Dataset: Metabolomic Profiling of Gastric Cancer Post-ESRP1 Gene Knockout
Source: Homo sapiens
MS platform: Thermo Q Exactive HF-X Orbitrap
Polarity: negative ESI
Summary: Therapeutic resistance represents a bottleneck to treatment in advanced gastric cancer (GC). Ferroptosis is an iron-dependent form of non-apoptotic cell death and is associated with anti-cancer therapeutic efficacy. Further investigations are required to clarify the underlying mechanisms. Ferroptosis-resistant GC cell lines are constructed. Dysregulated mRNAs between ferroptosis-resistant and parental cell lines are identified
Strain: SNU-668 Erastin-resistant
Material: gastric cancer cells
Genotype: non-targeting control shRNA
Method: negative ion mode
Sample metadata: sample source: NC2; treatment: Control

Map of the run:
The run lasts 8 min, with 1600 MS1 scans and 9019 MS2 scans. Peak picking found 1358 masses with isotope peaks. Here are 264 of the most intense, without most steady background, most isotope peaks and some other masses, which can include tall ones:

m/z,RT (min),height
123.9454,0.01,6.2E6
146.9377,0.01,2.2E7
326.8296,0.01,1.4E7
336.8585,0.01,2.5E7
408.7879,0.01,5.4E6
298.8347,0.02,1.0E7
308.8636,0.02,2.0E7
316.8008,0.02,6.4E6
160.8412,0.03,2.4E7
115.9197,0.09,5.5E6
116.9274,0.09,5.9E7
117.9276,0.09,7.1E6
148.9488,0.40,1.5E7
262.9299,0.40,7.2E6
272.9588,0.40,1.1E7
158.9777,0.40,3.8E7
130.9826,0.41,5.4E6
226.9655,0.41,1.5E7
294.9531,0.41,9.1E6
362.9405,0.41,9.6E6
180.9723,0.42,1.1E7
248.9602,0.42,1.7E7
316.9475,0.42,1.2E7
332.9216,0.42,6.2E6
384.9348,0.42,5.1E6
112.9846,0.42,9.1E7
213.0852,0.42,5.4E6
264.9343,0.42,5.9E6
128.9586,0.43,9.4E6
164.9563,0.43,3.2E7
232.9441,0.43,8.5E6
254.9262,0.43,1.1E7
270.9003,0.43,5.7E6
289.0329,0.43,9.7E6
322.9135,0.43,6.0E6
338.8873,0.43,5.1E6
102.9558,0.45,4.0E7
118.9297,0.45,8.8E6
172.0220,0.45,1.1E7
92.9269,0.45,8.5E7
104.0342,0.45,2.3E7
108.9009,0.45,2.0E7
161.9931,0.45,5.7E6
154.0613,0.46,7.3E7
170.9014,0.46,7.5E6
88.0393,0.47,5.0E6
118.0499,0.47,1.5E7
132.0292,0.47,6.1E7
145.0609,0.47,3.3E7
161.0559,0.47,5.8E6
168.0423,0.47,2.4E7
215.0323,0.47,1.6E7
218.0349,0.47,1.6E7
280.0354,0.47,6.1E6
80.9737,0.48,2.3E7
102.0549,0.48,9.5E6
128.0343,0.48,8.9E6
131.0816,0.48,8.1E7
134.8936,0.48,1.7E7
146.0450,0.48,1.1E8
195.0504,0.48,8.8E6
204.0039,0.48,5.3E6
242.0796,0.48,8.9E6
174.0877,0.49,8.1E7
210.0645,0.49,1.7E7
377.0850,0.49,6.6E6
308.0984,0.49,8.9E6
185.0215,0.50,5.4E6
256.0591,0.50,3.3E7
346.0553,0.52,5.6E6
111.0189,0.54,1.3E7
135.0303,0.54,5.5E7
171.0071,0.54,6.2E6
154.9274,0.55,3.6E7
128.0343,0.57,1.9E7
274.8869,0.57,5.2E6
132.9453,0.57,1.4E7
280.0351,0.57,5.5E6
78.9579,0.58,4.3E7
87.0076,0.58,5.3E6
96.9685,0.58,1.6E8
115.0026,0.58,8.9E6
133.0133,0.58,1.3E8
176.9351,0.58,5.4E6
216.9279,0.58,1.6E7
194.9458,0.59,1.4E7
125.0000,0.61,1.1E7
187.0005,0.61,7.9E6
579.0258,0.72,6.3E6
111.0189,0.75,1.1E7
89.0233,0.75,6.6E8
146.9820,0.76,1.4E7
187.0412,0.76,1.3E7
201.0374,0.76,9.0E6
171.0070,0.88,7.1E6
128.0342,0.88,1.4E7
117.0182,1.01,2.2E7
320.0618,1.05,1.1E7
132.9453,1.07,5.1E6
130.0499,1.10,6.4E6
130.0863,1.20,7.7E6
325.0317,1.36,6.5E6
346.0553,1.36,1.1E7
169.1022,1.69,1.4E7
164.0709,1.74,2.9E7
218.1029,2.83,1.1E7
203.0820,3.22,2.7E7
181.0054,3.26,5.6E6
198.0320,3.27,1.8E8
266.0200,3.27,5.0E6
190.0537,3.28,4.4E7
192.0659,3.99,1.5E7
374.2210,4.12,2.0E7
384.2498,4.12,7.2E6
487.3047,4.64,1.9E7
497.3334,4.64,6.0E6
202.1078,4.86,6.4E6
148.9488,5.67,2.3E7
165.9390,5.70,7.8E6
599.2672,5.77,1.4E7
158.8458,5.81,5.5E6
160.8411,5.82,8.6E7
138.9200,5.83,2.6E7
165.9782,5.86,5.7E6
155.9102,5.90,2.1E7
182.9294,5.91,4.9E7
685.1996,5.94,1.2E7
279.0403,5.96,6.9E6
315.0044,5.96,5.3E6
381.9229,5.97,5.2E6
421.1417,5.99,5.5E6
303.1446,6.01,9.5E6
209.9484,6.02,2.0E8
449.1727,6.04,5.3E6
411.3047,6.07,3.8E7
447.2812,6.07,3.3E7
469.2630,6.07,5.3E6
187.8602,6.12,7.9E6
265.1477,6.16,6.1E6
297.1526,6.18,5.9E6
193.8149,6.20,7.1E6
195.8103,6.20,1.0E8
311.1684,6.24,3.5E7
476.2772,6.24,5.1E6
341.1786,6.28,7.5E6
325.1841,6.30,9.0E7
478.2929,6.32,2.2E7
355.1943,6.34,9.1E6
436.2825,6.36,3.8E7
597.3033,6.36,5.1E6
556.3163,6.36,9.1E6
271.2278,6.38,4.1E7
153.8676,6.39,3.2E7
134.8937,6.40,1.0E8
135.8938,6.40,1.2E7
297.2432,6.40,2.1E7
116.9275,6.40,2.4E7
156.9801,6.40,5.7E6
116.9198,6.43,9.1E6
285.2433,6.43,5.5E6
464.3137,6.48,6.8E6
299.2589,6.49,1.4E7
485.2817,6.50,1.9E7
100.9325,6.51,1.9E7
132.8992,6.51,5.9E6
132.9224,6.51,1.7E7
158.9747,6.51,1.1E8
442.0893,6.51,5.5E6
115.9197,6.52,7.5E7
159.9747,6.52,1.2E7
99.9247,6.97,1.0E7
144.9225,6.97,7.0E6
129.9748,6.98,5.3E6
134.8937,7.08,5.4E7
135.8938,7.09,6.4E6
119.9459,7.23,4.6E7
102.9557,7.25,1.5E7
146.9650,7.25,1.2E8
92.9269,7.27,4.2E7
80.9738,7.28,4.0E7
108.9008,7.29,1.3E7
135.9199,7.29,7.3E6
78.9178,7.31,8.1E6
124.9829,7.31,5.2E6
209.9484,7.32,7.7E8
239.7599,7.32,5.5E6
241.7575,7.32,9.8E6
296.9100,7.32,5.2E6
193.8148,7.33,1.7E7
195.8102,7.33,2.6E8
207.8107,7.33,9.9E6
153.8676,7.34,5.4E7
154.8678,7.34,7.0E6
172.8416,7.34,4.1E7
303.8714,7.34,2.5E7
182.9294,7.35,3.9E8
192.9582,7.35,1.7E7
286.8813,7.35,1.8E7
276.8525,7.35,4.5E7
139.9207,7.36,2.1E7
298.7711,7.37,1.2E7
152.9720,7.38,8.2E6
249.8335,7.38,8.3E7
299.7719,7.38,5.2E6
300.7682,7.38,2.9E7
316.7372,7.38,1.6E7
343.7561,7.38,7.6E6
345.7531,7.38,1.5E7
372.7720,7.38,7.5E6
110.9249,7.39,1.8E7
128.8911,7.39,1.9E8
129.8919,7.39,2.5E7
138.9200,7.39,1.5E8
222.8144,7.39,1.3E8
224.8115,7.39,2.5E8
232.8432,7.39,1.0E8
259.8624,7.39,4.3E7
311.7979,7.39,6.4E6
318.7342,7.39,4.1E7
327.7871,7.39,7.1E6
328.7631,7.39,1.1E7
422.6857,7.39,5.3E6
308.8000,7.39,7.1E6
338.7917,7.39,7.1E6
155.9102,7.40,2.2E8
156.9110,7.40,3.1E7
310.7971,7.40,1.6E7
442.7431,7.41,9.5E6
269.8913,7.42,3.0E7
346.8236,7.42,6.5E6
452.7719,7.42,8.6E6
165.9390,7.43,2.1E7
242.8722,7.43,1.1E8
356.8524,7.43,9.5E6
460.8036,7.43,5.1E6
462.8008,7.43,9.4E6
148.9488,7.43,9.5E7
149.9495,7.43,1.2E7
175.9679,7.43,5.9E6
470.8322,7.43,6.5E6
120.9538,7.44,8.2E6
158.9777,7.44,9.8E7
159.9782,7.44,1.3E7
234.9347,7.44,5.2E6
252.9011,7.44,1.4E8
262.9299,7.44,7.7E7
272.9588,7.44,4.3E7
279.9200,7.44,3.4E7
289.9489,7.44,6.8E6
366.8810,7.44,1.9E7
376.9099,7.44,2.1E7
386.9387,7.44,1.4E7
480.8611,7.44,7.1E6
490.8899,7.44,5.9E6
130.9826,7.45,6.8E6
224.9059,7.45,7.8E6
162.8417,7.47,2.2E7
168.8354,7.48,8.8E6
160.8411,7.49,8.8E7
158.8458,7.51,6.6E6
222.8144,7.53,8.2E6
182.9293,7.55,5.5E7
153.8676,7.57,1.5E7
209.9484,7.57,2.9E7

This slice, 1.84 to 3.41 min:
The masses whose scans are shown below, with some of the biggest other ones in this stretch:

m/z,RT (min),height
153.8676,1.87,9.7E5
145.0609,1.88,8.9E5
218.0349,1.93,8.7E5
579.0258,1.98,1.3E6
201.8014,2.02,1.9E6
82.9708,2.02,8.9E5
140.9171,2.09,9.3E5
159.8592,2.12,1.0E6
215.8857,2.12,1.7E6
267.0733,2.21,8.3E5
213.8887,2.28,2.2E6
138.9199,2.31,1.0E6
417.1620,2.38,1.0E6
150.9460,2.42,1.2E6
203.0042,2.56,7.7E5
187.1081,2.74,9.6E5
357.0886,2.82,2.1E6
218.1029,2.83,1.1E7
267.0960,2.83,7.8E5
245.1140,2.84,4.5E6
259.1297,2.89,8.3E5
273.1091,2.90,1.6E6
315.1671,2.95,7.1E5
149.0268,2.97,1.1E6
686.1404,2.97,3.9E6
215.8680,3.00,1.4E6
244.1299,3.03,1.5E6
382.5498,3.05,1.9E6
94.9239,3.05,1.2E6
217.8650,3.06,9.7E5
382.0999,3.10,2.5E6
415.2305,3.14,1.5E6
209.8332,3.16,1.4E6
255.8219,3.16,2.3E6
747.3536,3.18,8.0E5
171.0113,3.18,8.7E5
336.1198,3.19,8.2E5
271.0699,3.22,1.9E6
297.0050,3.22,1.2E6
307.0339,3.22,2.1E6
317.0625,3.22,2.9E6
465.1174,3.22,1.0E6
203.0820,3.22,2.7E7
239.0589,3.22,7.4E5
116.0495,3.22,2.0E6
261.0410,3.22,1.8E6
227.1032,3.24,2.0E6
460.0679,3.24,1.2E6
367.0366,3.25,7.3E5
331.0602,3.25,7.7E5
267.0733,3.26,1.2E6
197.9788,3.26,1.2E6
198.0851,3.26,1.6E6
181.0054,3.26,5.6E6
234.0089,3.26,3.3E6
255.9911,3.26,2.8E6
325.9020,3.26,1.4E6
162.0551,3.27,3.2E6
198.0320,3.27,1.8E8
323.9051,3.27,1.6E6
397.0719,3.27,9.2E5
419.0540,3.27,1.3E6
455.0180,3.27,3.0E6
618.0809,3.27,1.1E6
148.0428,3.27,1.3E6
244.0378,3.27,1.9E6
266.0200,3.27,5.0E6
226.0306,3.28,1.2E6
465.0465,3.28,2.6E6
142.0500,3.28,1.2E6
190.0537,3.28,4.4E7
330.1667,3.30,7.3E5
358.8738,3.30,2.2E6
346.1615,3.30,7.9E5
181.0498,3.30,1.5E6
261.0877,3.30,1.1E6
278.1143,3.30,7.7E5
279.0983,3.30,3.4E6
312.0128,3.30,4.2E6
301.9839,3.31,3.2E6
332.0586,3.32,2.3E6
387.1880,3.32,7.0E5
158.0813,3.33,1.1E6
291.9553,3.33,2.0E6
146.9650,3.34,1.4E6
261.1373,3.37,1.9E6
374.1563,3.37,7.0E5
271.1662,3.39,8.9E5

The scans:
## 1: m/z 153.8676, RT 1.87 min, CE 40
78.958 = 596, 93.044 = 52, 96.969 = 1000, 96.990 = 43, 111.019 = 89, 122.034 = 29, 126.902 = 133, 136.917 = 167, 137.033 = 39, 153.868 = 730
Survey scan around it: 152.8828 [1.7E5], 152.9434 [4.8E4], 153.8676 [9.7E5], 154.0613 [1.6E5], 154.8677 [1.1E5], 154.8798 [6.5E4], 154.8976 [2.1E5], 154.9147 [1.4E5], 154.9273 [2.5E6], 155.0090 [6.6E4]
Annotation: Reads as inorganic or metal-containing ion. (p = 0.80)

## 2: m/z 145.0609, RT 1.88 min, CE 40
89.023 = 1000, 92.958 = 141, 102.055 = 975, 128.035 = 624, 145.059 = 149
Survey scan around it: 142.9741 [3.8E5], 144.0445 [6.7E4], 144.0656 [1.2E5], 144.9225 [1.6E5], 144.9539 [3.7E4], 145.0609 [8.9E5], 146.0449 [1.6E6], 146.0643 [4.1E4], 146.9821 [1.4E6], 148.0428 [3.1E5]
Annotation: Likely formula C5H10N2O3 ([M-H]-, ion C5H9N2O3-). (p = 0.87).
Annotated peaks: 145.059 C5H9N2O3- precursor; 128.035 C5H6NO3- (loss of NH3); 102.055 C4H8NO2- (loss of HNCO); 89.023 C3H5O3- (loss of C2H4N2)

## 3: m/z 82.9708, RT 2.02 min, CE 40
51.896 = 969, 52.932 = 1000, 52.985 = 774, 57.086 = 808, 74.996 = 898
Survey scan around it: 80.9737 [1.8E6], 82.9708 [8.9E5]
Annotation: Reads as inorganic or metal-containing ion. (p = 0.65)

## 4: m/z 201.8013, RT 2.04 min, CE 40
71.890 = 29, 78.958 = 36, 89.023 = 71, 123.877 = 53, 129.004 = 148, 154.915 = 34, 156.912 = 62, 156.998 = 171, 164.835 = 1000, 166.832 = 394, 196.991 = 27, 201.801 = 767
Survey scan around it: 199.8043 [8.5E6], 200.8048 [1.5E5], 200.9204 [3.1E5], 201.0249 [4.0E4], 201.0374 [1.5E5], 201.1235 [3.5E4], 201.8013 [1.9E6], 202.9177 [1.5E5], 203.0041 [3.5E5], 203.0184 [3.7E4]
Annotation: Reads as inorganic or metal-containing ion. This scan alone may not settle the call. (p = 0.78)

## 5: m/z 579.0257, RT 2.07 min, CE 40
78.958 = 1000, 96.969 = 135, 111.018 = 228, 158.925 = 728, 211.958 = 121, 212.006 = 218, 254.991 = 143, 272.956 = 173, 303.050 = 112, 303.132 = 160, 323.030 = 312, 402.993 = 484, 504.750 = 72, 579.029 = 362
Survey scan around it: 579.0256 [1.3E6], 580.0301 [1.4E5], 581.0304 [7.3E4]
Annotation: [M-H]- of C15H22N2O18P2; probably Uridine 5'-diphosphoglucuronic acid, O=C(O)C1OC(OP(=O)(O)OP(=O)(O)OCC2OC(n3ccc(=O)[nH]c3=O)C(O)C2O)C(O)C(O)C1O or a near isomer. (p = 0.88). Likely class: Pyrimidine nucleotides.
Annotated peaks: 579.029 C15H21N2O18P2- precursor; 402.993 C9H13N2O12P2-; 323.030 C14H12O7P-; 212.006 C7H4N2O6-•; 211.958 C3H3NO8P-; 96.969 H2O4P-; 78.958 O3P-

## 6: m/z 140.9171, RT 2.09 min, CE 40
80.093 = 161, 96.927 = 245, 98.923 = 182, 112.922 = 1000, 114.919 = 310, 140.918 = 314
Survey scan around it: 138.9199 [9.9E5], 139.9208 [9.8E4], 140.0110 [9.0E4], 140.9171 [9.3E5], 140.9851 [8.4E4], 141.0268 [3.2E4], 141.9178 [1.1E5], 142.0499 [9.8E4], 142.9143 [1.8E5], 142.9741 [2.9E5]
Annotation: Reads as inorganic or metal-containing ion. (p = 0.80)

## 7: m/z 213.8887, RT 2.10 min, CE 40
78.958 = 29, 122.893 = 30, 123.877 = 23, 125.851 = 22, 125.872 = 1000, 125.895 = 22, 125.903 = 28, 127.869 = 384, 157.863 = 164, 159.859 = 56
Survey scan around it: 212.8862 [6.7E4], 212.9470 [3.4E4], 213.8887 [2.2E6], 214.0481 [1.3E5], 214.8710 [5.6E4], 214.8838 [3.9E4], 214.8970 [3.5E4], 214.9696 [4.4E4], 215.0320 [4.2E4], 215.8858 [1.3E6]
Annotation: Reads as inorganic or metal-containing ion. (p = 0.80)

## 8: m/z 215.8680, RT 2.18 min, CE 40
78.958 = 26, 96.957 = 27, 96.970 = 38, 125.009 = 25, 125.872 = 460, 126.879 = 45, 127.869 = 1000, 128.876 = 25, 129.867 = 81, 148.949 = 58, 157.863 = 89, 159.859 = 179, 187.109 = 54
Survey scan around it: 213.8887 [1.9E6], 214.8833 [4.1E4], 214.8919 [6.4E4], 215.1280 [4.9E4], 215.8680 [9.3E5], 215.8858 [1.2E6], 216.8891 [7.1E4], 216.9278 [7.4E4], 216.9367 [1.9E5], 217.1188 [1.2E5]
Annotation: Reads as inorganic or metal-containing ion. (p = 0.80) The spectrum may be mixed.

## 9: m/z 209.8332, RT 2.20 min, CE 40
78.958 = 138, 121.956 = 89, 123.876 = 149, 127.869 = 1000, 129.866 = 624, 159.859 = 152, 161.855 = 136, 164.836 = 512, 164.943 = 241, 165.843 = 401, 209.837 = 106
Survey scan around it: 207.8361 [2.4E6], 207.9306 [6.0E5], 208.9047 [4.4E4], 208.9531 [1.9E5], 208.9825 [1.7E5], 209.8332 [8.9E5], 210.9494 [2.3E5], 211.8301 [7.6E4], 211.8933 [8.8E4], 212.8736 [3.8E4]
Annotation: Reads as inorganic or metal-containing ion. (p = 0.80)

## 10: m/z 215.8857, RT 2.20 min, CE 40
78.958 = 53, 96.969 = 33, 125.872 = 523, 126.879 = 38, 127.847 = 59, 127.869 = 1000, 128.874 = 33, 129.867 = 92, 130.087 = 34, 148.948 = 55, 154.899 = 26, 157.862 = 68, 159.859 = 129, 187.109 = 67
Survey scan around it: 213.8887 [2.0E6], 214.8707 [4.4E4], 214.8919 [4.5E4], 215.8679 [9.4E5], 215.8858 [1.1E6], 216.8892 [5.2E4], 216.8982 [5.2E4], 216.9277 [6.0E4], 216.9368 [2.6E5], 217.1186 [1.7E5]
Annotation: Reads as inorganic or metal-containing ion. (p = 0.80)

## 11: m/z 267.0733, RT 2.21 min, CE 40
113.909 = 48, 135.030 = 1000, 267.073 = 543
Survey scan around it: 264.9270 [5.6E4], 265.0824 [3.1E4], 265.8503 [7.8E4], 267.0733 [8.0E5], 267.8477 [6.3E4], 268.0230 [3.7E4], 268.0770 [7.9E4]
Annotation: Likely formula C10H12N4O5 ([M-H]-, ion C10H11N4O5-). This scan alone may not settle the call. (p = 0.86).
Structure candidates for C10H12N4O5 [M-H]-, most likely first: Inosine, O=c1nc[nH]c2c1ncn2C1OC(CO)C(O)C1O (0.31); Allopurinol riboside, OCC1OC(n2ncc3c(O)ncnc32)C(O)C1O (0.10); O=c1c2[nH]cnc2ncn1C1OC(CO)C(O)C1O (0.04); not listed (0.55)
Annotated peaks: 267.073 C10H11N4O5- precursor; 135.030 C5H3N4O-

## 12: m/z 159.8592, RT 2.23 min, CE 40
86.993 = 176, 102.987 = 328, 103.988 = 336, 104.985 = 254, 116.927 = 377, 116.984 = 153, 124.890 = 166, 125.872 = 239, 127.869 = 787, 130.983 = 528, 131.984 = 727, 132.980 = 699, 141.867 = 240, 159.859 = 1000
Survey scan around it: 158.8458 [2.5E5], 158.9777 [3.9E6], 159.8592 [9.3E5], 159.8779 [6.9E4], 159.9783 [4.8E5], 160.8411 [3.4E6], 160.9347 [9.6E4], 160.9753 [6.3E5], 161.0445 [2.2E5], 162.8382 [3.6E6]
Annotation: Reads as inorganic or metal-containing ion. (p = 0.80)

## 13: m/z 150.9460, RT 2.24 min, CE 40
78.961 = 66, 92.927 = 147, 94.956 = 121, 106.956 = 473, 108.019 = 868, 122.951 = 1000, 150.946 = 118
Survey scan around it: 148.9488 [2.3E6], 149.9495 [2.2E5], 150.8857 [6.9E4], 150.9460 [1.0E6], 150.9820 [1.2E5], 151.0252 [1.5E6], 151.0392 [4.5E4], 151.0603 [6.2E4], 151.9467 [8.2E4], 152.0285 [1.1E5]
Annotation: Reads as inorganic or metal-containing ion. (p = 0.80) The spectrum may be mixed.

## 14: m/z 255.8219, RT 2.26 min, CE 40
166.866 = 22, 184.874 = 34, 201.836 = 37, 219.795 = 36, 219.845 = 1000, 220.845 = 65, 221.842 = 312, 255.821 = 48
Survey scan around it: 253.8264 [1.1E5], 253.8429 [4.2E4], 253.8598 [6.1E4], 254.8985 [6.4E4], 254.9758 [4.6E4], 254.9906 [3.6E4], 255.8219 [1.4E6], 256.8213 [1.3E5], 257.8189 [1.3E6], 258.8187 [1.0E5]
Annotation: Reads as inorganic or metal-containing ion. (p = 0.80)

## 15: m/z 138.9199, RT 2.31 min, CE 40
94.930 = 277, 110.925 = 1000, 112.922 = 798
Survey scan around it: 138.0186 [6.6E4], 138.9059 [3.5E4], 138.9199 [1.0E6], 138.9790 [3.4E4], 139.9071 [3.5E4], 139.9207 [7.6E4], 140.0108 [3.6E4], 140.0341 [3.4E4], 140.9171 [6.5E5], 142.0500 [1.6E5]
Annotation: Reads as inorganic or metal-containing ion. (p = 0.80)

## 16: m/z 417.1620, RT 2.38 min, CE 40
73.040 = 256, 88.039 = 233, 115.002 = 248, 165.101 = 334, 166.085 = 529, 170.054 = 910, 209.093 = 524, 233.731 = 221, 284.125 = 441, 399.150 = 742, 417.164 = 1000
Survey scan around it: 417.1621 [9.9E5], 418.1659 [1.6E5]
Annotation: Precursor loses H2O to 399.150. No formula scored well. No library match.

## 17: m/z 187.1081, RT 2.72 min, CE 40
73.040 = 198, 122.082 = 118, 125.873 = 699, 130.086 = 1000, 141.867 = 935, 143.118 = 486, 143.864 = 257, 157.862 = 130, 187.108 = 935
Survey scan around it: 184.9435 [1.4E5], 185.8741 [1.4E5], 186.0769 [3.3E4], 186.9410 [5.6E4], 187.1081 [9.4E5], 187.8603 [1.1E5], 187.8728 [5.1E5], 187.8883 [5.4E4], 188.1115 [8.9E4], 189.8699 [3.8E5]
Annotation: Likely formula C8H16N2O3 ([M-H]-, ion C8H15N2O3-).

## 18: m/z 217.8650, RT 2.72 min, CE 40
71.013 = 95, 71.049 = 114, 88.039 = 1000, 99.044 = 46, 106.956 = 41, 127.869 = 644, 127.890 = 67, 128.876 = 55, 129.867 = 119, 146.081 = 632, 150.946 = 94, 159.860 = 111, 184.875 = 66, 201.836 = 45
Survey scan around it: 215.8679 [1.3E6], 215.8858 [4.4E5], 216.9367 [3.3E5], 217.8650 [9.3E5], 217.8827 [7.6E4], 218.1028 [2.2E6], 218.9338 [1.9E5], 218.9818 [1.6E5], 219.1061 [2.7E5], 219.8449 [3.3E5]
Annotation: Reads as inorganic or metal-containing ion. This scan alone may not settle the call. (p = 0.78) The spectrum may be mixed.

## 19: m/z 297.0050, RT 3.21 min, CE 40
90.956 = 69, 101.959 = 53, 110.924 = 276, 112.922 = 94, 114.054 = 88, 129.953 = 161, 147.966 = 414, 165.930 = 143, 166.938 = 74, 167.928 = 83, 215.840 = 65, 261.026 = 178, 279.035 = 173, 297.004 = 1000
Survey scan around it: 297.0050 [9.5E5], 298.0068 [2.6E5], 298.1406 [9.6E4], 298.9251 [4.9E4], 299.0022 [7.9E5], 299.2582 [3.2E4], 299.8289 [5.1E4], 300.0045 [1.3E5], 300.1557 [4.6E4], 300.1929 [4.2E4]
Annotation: Reads as inorganic or metal-containing ion. (p = 0.80)

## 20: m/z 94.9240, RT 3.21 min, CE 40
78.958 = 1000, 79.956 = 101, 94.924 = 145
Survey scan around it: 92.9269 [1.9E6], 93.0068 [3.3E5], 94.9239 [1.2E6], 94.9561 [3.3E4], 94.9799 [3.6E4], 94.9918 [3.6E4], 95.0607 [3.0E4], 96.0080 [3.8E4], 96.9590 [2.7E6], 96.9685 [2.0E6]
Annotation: Reads as inorganic or metal-containing ion. This scan alone may not settle the call. (p = 0.78)

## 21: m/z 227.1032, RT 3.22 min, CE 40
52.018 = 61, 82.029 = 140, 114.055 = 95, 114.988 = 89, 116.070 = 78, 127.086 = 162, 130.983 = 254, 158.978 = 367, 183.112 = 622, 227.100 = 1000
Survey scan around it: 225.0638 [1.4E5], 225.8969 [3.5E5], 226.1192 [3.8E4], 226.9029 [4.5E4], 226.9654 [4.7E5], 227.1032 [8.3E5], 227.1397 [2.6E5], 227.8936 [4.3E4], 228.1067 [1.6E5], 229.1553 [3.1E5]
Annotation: Precursor loses CO2 to 183.112. No formula scored well. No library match.

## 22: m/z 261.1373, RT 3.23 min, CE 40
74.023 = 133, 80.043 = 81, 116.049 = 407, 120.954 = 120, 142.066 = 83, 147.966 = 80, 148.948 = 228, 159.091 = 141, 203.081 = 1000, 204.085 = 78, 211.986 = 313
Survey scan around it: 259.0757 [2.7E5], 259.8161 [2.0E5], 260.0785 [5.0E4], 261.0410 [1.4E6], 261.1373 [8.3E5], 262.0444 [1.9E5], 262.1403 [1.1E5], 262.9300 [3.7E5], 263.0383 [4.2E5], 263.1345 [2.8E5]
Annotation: Reads as inorganic or metal-containing ion. This scan alone may not settle the call. (p = 0.78) The spectrum may be mixed.

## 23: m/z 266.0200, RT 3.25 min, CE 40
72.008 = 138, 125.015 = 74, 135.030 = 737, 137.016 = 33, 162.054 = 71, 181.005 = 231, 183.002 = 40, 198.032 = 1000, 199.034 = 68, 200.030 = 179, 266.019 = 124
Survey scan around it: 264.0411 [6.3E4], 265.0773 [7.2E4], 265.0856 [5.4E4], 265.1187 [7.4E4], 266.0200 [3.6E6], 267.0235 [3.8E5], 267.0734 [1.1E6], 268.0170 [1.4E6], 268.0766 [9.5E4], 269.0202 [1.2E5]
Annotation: [M-H+HCOONa]- of C9H10ClNO2; best candidate, uncertain: 2-Chloro-phenylalanine, NC(Cc1ccccc1Cl)C(=O)O. This ion alone may not settle the call. (p = 0.66).
Annotated peaks: 266.019 C10H10ClNNaO4- precursor; 198.032 C9H9ClNO2- (loss of CHNaO2); 181.005 C9H6ClO2- (loss of CH4NNaO2); 162.054 C9H8NO2-; 125.015 C7H6Cl-; 72.008 C2H2NO2-

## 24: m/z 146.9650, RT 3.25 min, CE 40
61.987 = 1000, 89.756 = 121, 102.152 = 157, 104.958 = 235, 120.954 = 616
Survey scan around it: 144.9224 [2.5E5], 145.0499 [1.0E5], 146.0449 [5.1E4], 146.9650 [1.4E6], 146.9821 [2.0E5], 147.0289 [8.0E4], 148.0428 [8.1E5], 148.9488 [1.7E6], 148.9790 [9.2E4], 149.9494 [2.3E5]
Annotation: Reads as inorganic or metal-containing ion. This scan alone may not settle the call. (p = 0.78)

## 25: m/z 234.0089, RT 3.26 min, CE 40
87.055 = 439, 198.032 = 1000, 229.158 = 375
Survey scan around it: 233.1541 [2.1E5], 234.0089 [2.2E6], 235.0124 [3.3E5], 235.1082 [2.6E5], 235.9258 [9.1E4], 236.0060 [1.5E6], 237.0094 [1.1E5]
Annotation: Comes out with scan 23, and together they fit one molecule, C9H10ClNO2, as [M-H+HCOONa]- there and [M+Cl]- here. That would make the ion C9H10Cl2NO2-.

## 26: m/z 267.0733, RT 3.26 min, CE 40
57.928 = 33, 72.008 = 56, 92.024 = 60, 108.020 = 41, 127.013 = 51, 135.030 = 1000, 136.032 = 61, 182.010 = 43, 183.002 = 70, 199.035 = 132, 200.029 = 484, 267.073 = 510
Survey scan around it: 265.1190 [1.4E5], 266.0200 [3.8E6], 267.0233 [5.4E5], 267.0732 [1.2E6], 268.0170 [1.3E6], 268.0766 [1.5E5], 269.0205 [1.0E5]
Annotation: [M-H]- of C10H12N4O5, probably Inosine, O=c1nc[nH]c2c1ncn2C1OC(CO)C(O)C1O. (p = 0.73).
Structure candidates for C10H12N4O5 [M-H]-, most likely first: Inosine, O=c1nc[nH]c2c1ncn2C1OC(CO)C(O)C1O (0.73); Allopurinol riboside, OCC1OC(n2ncc3c(O)ncnc32)C(O)C1O (0.06); 2-(hydroxymethyl)-5-(7H-purin-6-yloxy)oxolane-3,4-diol, OCC1OC(Oc2ncnc3nc[nH]c23)C(O)C1O (0.04); 2-(hydroxymethyl)-5-(2-hydroxypurin-9-yl)oxolane-3,4-diol, O=c1nc2c(c[nH]1)ncn2C1OC(CO)C(O)C1O (0.03); not listed (0.14)
Annotated peaks: 267.073 C10H11N4O5- precursor; 200.029 C6H6N3O5- (loss of C4H5N); 199.035 C7H7N2O5- (loss of C3H4N2); 135.030 C5H3N4O- (piece *n1cnc2c(=O)nc[nH]c21); 108.020 C4H2N3O-; 92.024 C4H2N3-; 72.008 C2H2NO2-

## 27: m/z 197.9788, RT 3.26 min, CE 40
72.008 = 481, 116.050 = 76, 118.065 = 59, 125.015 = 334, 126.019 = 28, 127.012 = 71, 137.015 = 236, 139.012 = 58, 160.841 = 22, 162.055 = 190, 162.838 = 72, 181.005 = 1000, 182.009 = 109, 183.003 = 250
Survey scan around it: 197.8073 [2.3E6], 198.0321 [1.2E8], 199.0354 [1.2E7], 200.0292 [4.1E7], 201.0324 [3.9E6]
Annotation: No formula scored well. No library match. The spectrum may be mixed.

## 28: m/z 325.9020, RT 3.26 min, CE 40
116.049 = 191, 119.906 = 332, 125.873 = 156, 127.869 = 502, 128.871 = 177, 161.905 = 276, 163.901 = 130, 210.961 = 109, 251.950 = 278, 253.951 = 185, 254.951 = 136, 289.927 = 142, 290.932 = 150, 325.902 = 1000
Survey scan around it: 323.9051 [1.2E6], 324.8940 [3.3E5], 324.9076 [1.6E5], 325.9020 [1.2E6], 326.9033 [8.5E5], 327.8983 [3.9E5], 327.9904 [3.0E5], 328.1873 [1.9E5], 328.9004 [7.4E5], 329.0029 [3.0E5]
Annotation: Reads as inorganic or metal-containing ion. (p = 0.80)

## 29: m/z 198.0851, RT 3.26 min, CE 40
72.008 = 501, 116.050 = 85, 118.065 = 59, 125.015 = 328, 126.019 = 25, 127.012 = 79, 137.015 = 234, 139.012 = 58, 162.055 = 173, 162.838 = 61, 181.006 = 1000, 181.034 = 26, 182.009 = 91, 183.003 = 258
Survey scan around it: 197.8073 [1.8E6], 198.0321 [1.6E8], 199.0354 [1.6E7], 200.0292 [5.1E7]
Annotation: No formula scored well. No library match. The spectrum may be mixed.

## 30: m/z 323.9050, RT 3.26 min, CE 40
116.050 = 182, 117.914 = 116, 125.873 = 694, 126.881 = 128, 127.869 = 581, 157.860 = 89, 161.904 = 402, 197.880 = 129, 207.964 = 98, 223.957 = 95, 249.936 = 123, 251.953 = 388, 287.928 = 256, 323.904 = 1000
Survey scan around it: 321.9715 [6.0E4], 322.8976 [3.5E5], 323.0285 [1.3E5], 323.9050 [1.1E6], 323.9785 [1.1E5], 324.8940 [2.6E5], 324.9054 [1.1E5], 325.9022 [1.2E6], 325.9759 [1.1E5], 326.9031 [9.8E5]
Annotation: Reads as inorganic or metal-containing ion. (p = 0.80)

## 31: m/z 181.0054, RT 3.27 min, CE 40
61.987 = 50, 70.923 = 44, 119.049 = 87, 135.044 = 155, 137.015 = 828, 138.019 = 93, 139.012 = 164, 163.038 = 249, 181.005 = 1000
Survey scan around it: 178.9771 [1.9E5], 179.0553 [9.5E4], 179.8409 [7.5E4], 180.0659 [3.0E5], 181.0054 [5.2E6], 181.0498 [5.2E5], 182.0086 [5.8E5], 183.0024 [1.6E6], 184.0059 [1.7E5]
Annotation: Appears at about the same time as scan 23, whose fragments include this mass, so it may be a piece formed before the scan. Going by this scan only: Best ion formula, uncertain: C9H6ClO2-. Possibly formed in the source. (p = 0.53).
Annotated peaks: 181.005 C9H6ClO2- precursor; 137.015 C8H6Cl- (loss of CO2)

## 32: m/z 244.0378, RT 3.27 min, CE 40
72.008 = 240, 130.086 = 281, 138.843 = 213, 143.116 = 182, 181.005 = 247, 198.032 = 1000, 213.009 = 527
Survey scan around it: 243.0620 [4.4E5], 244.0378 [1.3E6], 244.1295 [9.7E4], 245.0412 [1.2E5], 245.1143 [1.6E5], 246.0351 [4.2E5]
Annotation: Appears at about the same time as scan 23, and together they fit one molecule, C9H10ClNO2, as [M-H+HCOONa]- there and [M+HCOO]- here. The ion is then C10H11ClNO4-.

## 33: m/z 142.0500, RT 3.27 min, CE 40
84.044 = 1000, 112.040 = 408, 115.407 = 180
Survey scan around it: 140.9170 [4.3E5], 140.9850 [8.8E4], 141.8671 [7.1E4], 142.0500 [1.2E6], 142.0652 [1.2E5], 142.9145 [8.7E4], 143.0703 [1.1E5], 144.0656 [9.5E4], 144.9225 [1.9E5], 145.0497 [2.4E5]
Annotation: Likely formula C6H9NO3 ([M-H]-, ion C6H8NO3-). (p = 0.98).
Structure candidates for C6H9NO3 [M-H]-, most likely first: Acetyl-homoserine lactone, CC(=O)NC1CCOC1=O (0.23); N-(2-hydroxyacetyl)-2-methylprop-2-enamide, C=C(C)C(=O)NC(=O)CO (0.05); N-[(3S)-3-methyl-2-oxooxolan-3-yl]formamide, CC1(NC=O)CCOC1=O (0.03); not listed (0.69)
Annotated peaks: 112.040 C5H6NO2- (loss of CH2O); 84.044 C4H6NO- (loss of C2H2O2)

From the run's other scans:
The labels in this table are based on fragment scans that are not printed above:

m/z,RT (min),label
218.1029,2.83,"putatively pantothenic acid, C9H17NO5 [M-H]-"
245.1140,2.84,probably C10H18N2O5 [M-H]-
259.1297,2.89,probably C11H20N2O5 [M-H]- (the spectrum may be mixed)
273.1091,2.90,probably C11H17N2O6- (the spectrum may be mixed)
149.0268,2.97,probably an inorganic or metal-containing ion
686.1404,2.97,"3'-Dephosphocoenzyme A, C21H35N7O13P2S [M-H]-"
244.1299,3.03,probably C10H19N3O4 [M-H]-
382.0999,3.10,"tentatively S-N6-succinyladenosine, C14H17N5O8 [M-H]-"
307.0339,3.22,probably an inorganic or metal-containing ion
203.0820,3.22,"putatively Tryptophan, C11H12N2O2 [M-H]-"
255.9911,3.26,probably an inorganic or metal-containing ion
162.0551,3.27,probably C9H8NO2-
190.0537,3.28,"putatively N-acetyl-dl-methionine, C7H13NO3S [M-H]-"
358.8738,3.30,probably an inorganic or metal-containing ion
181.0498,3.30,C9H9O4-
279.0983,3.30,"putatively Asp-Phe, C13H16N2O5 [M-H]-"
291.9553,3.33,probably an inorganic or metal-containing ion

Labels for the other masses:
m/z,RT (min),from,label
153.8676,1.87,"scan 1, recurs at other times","probably an inorganic or metal-containing ion (perhaps background, or a peak's tail)"
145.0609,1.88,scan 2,probably C5H10N2O3 [M-H]-
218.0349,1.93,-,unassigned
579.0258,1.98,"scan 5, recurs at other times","likely Uridine 5'-diphosphoglucuronic acid or an isomer, C15H22N2O18P2 [M-H]- (perhaps background, or a peak's tail)"
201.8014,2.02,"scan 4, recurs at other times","probably an inorganic or metal-containing ion (perhaps background, or a peak's tail)"
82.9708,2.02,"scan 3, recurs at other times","probably an inorganic or metal-containing ion (perhaps background, or a peak's tail)"
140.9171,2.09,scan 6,probably an inorganic or metal-containing ion
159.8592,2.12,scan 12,probably an inorganic or metal-containing ion
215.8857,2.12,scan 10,probably an inorganic or metal-containing ion
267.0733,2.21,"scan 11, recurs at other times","probably C10H12N4O5 [M-H]- (perhaps background, or a peak's tail)"
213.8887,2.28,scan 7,probably an inorganic or metal-containing ion
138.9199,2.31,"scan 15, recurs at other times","probably an inorganic or metal-containing ion (perhaps background, or a peak's tail)"
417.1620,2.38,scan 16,unassigned
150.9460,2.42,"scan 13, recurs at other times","probably an inorganic or metal-containing ion (perhaps background, or a peak's tail)"
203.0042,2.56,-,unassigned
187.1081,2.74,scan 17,probably C8H16N2O3 [M-H]-
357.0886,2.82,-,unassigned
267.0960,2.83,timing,probably [M+Na-2H]- of the molecule that gives 245.1140 (C10H18N2O5)
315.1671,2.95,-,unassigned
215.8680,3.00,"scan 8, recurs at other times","probably an inorganic or metal-containing ion (perhaps background, or a peak's tail)"
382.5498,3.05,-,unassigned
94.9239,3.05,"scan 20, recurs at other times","probably an inorganic or metal-containing ion (perhaps background, or a peak's tail)"
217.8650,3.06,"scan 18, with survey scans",probably an isotope peak of 215.8680
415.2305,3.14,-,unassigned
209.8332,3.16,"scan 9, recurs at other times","probably an inorganic or metal-containing ion (perhaps background, or a peak's tail)"
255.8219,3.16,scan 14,probably an inorganic or metal-containing ion
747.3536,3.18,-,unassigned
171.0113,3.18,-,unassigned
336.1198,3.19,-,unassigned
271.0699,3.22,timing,probably [M-H+HCOONa]- of the molecule that gives 203.0820 (putatively Tryptophan)
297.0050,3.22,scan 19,probably an inorganic or metal-containing ion
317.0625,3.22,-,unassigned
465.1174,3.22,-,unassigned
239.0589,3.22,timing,probably [M+Cl]- of the molecule that gives 203.0820 (putatively Tryptophan)
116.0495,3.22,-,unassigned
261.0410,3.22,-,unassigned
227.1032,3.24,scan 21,unassigned
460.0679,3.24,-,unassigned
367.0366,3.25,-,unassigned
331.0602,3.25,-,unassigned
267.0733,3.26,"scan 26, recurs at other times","likely Inosine, C10H12N4O5 [M-H]- (perhaps background, or a peak's tail)"
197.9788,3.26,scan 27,unassigned
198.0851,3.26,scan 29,unassigned
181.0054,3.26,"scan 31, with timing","C9H6ClO2-, probably an in-source fragment of the molecule that gives 266.0200 (tentatively 2-Chloro-phenylalanine), often an added standard"
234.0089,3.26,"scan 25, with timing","probably [M+Cl]- of the molecule that gives 266.0200 (tentatively 2-Chloro-phenylalanine), often an added standard"
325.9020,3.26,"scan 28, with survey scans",probably an isotope peak of 323.9051
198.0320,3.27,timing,"probably [M-H]- of the molecule that gives 266.0200 (tentatively 2-Chloro-phenylalanine), often an added standard"
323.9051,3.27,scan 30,probably an inorganic or metal-containing ion
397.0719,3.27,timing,"probably [2M-H]- of the molecule that gives 266.0200 (tentatively 2-Chloro-phenylalanine), often an added standard"
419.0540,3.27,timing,"probably [2M+Na-2H]- of the molecule that gives 266.0200 (tentatively 2-Chloro-phenylalanine), often an added standard"
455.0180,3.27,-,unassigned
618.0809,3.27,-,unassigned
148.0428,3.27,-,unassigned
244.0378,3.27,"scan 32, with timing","probably [M+HCOO]- of the molecule that gives 266.0200 (tentatively 2-Chloro-phenylalanine), often an added standard"
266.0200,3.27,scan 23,"tentatively 2-Chloro-phenylalanine, C9H10ClNO2 [M-H+HCOONa]-, often an added standard"
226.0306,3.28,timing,probably [M+Cl]- of the molecule that gives 190.0537 (putatively N-acetyl-dl-methionine)
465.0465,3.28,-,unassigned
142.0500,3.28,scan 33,probably C6H9NO3 [M-H]-
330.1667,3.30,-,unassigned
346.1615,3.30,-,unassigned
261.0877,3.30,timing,probably [M-H-H2O]- of the molecule that gives 279.0983 (putatively Asp-Phe)
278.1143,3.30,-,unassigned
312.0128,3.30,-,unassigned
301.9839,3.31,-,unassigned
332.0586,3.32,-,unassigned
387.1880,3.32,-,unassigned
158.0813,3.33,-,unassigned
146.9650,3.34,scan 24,probably an inorganic or metal-containing ion
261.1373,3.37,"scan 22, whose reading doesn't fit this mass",unassigned
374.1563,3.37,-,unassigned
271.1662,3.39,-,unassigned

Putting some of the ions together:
- At 2.84 min, 2 masses probably come from one molecule, C10H18N2O5: 245.1140 [M-H]- and 267.0960 [M+Na-2H]-.
- At 3.22 min, 3 masses probably come from one molecule, putatively Tryptophan (C11H12N2O2): 203.0820 [M-H]-, 239.0589 [M+Cl]- and 271.0699 [M-H+HCOONa]-.
- At 3.27 min, 7 masses probably come from one molecule, tentatively 2-Chloro-phenylalanine (C9H10ClNO2), often an added standard: 266.0200 [M-H+HCOONa]-, 198.0320 [M-H]-, 244.0378 [M+HCOO]-, 234.0089 [M+Cl]-, 397.0719 [2M-H]-, 419.0540 [2M+Na-2H]- and 181.0054 fragment.
- At 3.28 min, 2 masses probably come from one molecule, putatively N-acetyl-dl-methionine (C7H13NO3S): 190.0537 [M-H]- and 226.0306 [M+Cl]-.
- At 3.30 min, 2 masses probably come from one molecule, putatively Asp-Phe (C13H16N2O5): 279.0983 [M-H]- and 261.0877 [M-H-H2O]-.